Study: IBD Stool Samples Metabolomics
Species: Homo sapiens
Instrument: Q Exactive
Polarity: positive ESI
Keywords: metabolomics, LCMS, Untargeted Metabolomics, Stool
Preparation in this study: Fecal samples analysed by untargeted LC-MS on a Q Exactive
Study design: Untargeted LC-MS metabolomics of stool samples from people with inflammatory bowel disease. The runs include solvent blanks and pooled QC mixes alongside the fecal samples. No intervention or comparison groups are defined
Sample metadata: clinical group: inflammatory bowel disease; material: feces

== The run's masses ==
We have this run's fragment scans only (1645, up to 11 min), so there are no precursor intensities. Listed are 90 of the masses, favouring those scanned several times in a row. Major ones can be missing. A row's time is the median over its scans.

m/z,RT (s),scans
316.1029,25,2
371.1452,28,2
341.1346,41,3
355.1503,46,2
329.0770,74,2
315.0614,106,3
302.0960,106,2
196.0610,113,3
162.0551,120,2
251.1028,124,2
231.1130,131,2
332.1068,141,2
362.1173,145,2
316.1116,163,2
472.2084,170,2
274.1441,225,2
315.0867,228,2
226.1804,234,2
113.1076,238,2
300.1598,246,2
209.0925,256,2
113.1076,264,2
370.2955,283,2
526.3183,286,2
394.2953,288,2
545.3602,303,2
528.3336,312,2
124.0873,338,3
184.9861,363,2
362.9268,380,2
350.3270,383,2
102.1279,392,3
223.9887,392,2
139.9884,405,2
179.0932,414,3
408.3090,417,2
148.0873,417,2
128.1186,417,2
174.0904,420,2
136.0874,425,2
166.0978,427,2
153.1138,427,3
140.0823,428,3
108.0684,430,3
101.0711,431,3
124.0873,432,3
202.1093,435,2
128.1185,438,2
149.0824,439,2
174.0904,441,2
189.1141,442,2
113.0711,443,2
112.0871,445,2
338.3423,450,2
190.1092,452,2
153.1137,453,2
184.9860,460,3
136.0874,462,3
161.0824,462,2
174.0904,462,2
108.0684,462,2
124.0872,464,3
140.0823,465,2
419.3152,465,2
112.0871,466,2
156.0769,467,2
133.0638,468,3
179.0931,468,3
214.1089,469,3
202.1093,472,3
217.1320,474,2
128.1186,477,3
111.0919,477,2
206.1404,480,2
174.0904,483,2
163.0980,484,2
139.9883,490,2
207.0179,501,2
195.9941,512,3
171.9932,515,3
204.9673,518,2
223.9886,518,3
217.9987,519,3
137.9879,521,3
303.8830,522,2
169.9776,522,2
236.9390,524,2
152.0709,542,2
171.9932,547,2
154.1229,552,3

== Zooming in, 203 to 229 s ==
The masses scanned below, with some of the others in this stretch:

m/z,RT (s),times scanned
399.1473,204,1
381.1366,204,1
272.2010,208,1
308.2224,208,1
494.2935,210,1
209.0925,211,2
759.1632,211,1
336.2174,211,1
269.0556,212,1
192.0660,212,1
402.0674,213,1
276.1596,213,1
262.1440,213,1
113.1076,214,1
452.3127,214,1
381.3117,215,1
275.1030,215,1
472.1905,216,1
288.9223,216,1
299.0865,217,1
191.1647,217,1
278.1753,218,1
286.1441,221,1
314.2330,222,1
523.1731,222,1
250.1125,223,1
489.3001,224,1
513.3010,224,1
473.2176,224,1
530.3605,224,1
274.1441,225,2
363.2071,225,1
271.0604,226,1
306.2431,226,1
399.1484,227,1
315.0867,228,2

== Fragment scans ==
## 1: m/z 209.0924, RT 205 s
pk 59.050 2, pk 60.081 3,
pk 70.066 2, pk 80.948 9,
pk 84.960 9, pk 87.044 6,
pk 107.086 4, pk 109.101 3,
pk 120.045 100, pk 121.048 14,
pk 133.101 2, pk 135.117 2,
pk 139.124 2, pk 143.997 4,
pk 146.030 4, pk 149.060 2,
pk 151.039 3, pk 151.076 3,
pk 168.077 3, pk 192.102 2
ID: Tentative composition C10H13N2O3+. The call may need more than this one scan.
Assigned peaks: 87.044 C4H7O2+; 120.045 C7H6NO+ (loss of C3H7NO2)
Possible structures for C10H12N2O3 [M+H]+ (probability): Allobarbital, C=CCC1(CC=C)C(=O)NC(=O)NC1=O: 46%; 1,7-diazatricyclo[7.3.0.03,7]dodecane-2,6,8-trione, O=C1C2CCC(=O)N2C(=O)C2CCCN12: 10%; not listed: 44%

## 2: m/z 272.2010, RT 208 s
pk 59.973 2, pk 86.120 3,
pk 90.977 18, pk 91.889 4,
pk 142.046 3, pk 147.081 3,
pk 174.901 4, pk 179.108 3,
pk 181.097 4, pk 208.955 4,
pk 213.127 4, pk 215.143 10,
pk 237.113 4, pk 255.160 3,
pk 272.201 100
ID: Tentative composition C18H26NO+. Another ion of the same compound would help confirm this.

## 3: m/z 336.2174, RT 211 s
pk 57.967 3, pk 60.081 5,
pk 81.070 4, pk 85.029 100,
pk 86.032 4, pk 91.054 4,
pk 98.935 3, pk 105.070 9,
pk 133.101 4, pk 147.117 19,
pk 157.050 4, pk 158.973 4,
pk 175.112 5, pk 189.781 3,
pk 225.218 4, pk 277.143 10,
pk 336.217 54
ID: Ion formula C19H30NO4+; adduct and structure open. Likely class: Fatty Acyls.
Assigned peaks: 60.081 C3H10N+; 85.029 C4H5O2+; 105.070 C8H9+; 133.101 C10H13+; 147.117 C11H15+; 157.050 C7H9O4+; 175.112 C12H15O+; 277.143 C16H21O4+ (loss of C3H9N); 336.217 C19H30NO4+ precursor

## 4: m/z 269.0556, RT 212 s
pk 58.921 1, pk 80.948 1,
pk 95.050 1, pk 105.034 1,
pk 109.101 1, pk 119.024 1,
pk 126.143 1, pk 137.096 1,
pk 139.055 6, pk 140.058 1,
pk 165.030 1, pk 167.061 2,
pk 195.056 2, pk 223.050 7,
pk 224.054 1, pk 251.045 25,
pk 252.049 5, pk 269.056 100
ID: Ion formula C14H9N2O4+; adduct and structure open.
Assigned peaks: 105.034 C7H5O+; 139.055 C11H7+; 165.030 C7H5N2O3+; 167.061 C11H7N2+; 195.056 C12H7N2O+ (loss of C2H2O3); 223.050 C13H7N2O2+ (loss of CH2O2); 269.056 C14H9N2O4+ precursor

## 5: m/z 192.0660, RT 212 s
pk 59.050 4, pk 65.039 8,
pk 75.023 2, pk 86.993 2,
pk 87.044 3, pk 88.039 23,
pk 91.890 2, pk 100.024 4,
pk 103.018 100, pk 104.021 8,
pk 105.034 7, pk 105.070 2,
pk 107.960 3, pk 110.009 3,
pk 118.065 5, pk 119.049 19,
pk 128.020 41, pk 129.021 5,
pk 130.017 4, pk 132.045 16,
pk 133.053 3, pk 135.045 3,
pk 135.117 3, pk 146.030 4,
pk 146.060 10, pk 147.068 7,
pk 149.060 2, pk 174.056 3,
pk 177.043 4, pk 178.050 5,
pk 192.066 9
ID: Ion formula C10H10NO3+; adduct and structure open.
Assigned peaks: 65.039 C5H5+; 88.039 C3H6NO2+; 105.034 C7H5O+ (loss of C3H5NO2); 118.065 C8H8N+ (loss of C2H2O3); 119.049 C8H7O+ (loss of C2H3NO2); 132.045 C8H6NO+ (loss of C2H4O2); 146.060 C9H8NO+ (loss of CH2O2); 178.050 C9H8NO3+ (loss of CH2); 192.066 C10H10NO3+ precursor

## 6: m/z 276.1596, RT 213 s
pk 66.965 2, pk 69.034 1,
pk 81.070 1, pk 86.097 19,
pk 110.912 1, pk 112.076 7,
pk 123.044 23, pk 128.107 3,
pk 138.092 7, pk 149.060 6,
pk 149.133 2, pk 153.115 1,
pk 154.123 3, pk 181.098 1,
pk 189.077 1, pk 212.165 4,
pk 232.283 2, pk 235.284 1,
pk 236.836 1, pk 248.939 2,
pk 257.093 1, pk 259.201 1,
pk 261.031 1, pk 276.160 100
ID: Likely formula C16H21NO3 ([M+H]+, ion C16H22NO3+).
Assigned peaks: 69.034 C4H5O+; 81.070 C6H9+; 86.097 C5H12N+; 112.076 C6H10NO+; 123.044 C7H7O2+; 128.107 C7H14NO+; 138.092 C8H12NO+; 149.060 C9H9O2+; 149.133 C11H17+; 154.123 C9H16NO+; 276.160 C16H22NO3+ precursor
Possible structures for C16H21NO3 [M+H]+ (probability): O=C(C=CCCc1ccc(O)c(O)c1)N1CCCCC1 (in silico): 21%; not listed: 79%

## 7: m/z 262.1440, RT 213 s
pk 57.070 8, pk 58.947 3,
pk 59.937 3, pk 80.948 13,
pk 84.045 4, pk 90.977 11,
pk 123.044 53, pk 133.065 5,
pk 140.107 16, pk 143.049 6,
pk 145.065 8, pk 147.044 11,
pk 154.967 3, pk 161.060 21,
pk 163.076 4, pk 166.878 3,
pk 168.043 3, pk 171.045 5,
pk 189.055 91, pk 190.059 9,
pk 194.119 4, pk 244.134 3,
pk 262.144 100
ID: Ion formula C15H20NO3+; adduct and structure open. Likely class: Phenols.
Assigned peaks: 57.070 C4H9+; 84.045 C4H6NO+; 123.044 C7H7O2+; 133.065 C9H9O+; 140.107 C8H14NO+; 143.049 C10H7O+; 145.065 C10H9O+; 147.044 C9H7O2+; 161.060 C10H9O2+; 163.076 C10H11O2+ (loss of C5H9NO); 189.055 C11H9O3+ (loss of C4H11N); 194.119 C11H16NO2+ (loss of C4H4O); 262.144 C15H20NO3+ precursor

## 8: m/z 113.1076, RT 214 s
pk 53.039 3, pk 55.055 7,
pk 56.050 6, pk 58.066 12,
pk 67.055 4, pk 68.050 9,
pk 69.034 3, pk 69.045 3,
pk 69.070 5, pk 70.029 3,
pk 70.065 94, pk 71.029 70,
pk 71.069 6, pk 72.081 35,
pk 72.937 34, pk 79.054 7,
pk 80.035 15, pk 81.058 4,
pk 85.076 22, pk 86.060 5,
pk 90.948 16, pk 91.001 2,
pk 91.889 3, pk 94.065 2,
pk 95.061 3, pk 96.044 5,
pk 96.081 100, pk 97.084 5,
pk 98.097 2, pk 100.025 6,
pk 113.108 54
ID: Ion formula C6H13N2+; adduct and structure open.
Assigned peaks: 55.055 C4H7+ (loss of C2H6N2); 56.050 C3H6N+ (loss of C3H7N); 58.066 C3H8N+ (loss of C3H5N); 68.050 C4H6N+ (loss of C2H7N); 69.070 C5H9+ (loss of CH4N2); 70.065 C4H8N+ (loss of C2H5N); 72.081 C4H10N+ (loss of C2H3N); 85.076 C4H9N2+ (loss of C2H4); 96.081 C6H10N+ (loss of NH3); 113.108 C6H13N2+ precursor

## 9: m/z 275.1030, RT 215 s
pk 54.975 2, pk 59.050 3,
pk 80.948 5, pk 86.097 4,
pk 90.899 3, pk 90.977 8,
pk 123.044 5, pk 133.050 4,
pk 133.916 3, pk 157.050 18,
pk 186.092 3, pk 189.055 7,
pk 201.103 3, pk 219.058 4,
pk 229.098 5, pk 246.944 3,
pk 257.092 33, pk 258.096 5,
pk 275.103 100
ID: Ion formula C14H15N2O4+; adduct and structure open.
Assigned peaks: 59.050 C3H7O+; 123.044 C7H7O2+; 133.050 C5H9O4+; 157.050 C7H9O4+; 186.092 C12H12NO+ (loss of C2H3NO3); 189.055 C11H9O3+ (loss of C3H6N2O); 201.103 C12H13N2O+ (loss of C2H2O3); 229.098 C13H13N2O2+ (loss of CH2O2); 257.092 C14H13N2O3+ (loss of H2O); 275.103 C14H15N2O4+ precursor

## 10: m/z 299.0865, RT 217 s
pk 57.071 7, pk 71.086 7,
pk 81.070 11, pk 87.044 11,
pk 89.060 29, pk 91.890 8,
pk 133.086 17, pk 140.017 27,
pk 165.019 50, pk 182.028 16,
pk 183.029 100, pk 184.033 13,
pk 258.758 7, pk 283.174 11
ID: By mass alone: 133.086 C6H13O3+, 89.060 C4H9O2+, 87.044 C4H7O2+, 81.070 C6H9+, 71.086 C5H11+. Possible markers: 133.086 (polyethylene glycol unit), 89.060 (polyethylene glycol unit). Formula: undetermined. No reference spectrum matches.

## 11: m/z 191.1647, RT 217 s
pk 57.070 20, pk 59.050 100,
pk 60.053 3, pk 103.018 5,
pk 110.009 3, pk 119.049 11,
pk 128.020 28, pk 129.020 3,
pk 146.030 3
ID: Likely formula C10H22O3 ([M+H]+, ion C10H23O3+). Likely class: Organooxygen compounds.
Assigned peaks: 57.070 C4H9+; 59.050 C3H7O+
Possible structures for C10H22O3 [M+H]+ (probability): 1-(1-butoxypropan-2-yloxy)propan-2-ol, CCCCOCC(C)OCC(C)O: 27%; 2-(2-butoxypropoxy)propan-1-ol, CCCCOC(C)COC(C)CO: 5%; 3-(3-butoxypropoxy)propan-1-ol, CCCCOCCCOCCCO (in silico): 3%; 1-(2-butoxypropoxy)propan-2-ol, CCCCOC(C)COCC(C)O: 3%; not listed: 62%

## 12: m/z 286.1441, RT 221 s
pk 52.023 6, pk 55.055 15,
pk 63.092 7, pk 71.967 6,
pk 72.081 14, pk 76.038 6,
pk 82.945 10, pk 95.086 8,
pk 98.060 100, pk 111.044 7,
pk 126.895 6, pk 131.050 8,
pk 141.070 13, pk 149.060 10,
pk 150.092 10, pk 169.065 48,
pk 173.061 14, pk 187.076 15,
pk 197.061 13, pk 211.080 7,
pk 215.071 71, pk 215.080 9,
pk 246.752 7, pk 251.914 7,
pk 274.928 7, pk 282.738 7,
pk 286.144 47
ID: Likely formula C17H19NO3 ([M+H]+, ion C17H20NO3+).
Assigned peaks: 55.055 C4H7+; 72.081 C4H10N+; 95.086 C7H11+; 98.060 C5H8NO+; 111.044 C6H7O2+; 131.050 C9H7O+; 141.070 C11H9+; 149.060 C9H9O2+; 150.092 C9H12NO+; 169.065 C12H9O+; 173.061 C11H9O2+; 187.076 C12H11O2+ (loss of C5H9NO); 197.061 C13H9O2+ (loss of C4H11NO); 215.071 C13H11O3+ (loss of C4H9N); 286.144 C17H20NO3+ precursor
Possible structures for C17H19NO3 [M+H]+ (probability): O=C(C=CC=CC=Cc1ccc(O)c(O)c1)N1CCCC1 (in silico): 17%; not listed: 83%

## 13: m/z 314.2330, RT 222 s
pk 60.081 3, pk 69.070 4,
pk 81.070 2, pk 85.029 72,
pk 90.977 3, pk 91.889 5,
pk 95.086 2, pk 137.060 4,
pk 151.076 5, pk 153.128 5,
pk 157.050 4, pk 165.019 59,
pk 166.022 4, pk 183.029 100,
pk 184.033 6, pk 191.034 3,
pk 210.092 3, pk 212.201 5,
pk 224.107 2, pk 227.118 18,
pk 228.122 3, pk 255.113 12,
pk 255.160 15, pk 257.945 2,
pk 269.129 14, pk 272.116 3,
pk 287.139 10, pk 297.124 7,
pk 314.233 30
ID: CAR 10:1, C17H31NO4, [M+H]+; acylcarnitine by its class-specific fragments. The chain is known only by its carbons and double bonds.
Assigned peaks: 85.029 C4H5O2+; 137.060 C8H9O2+; 151.076 C9H11O2+; 153.128 C10H17O+; 212.201 C13H26NO+; 255.160 C14H23O4+ (loss of C3H9N); 314.233 C17H32NO4+ precursor

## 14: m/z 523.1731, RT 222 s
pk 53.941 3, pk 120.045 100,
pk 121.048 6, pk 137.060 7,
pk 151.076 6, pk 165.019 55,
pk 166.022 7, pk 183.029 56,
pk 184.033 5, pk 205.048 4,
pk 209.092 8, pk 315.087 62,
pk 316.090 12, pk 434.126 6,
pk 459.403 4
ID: By mass alone: 151.076 C9H11O2+, 137.060 C8H9O2+. Formula: undetermined. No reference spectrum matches.

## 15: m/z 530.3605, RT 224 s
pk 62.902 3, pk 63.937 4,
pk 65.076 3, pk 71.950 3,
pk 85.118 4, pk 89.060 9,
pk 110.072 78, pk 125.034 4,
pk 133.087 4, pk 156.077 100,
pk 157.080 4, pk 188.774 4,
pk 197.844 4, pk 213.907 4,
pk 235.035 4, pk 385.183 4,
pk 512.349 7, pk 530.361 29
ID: Likely His-CDCA, CC(CCC(=O)NC(Cc1cnc[nH]1)C(=O)O)C1CCC2C3C(O)CC4CC(O)CCC4(C)C3CCC12C or a close isomer (C30H47N3O5, [M+H]+). Likely class: Steroids and steroid derivatives.
Assigned peaks: 110.072 C5H8N3+; 156.077 C6H10N3O2+; 512.349 C30H46N3O4+ (loss of H2O); 530.361 C30H48N3O5+ precursor

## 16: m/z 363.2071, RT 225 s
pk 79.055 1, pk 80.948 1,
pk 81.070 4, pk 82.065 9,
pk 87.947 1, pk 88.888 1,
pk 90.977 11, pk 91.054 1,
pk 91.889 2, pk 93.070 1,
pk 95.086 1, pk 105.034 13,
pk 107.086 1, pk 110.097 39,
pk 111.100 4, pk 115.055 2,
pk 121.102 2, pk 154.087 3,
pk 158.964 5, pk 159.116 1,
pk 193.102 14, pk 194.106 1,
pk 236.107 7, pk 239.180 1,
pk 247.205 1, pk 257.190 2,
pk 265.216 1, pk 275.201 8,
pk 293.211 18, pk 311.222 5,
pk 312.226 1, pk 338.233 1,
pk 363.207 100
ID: Tentatively Solifenacin, O=C(OC1CN2CCC1CC2)N1CCc2ccccc2C1c1ccccc1 (C23H26N2O2, [M+H]+). Likely class: Tetrahydroisoquinolines.
Assigned peaks: 81.070 C6H9+; 82.065 C5H8N+; 105.034 C7H5O+; 110.097 C7H12N+; 115.055 C9H7+; 121.102 C9H13+; 154.087 C8H12NO2+; 193.102 C15H13+; 236.107 C16H14NO+; 363.207 C23H27N2O2+ precursor
Possible structures for C23H26N2O2 [M+H]+ (probability): Solifenacin, O=C(OC1CN2CCC1CC2)N1CCc2ccccc2C1c1ccccc1: 54%; CCC1CC=NCC1OC(=O)N1CCc2ccccc2C1c1ccccc1: 5%; not listed: 41%

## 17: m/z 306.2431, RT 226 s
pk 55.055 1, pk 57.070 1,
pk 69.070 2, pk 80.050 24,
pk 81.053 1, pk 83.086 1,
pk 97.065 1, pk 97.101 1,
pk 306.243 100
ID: Ion formula C19H32NO2+; adduct and structure open.
Assigned peaks: 69.070 C5H9+; 80.050 C5H6N+; 83.086 C6H11+; 306.243 C19H32NO2+ precursor

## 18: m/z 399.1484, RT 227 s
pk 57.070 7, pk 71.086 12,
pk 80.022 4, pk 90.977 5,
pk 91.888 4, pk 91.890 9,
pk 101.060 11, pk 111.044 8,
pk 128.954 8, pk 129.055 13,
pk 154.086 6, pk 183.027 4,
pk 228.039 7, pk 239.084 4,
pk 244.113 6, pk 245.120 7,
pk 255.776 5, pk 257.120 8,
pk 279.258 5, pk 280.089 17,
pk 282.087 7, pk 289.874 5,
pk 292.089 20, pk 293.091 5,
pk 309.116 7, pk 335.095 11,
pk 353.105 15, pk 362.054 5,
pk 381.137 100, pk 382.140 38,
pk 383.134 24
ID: By mass alone: 154.086 C8H12NO2+, 129.055 C6H9O3+, 111.044 C6H7O2+, 101.060 C5H9O2+, 71.086 C5H11+, 57.070 C4H9+. Formula: undetermined. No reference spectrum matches.

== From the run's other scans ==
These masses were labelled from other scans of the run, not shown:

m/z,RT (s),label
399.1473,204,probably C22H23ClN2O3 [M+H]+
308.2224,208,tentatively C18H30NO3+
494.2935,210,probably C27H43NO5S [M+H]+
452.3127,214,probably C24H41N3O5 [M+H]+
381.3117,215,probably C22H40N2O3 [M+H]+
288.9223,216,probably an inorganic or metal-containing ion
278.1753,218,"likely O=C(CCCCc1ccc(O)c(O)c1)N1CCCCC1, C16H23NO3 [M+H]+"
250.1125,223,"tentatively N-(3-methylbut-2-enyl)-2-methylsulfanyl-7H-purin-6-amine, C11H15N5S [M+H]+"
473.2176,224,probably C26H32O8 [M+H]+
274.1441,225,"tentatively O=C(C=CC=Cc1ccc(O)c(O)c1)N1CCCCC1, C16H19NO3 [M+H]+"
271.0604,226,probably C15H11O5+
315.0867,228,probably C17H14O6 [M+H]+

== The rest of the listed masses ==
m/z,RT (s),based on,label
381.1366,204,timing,probably [M+H-H2O]+ of the molecule that gives 399.1473 (C22H23ClN2O3)
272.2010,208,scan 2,tentatively C18H26NO+
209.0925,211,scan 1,tentatively C10H13N2O3+
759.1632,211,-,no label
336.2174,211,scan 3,C19H30NO4+
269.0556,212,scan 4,C14H9N2O4+
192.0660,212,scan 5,C10H10NO3+
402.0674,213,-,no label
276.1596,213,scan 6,probably C16H21NO3 [M+H]+
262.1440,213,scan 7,C15H20NO3+
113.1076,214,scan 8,C6H13N2+
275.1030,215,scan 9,C14H15N2O4+
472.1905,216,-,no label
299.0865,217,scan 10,no label
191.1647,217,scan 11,probably C10H22O3 [M+H]+
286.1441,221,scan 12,probably C17H19NO3 [M+H]+
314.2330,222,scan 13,"CAR 10:1, C17H31NO4 [M+H]+"
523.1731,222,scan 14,no label
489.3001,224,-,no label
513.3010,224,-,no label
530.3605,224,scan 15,"likely His-CDCA or an isomer, C30H47N3O5 [M+H]+"
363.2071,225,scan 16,"tentatively Solifenacin, C23H26N2O2 [M+H]+"
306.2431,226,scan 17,C19H32NO2+
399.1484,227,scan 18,no label

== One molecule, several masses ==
- At 204 s, 2 masses probably come from one molecule, C22H23ClN2O3: 399.1473 [M+H]+ and 381.1366 [M+H-H2O]+.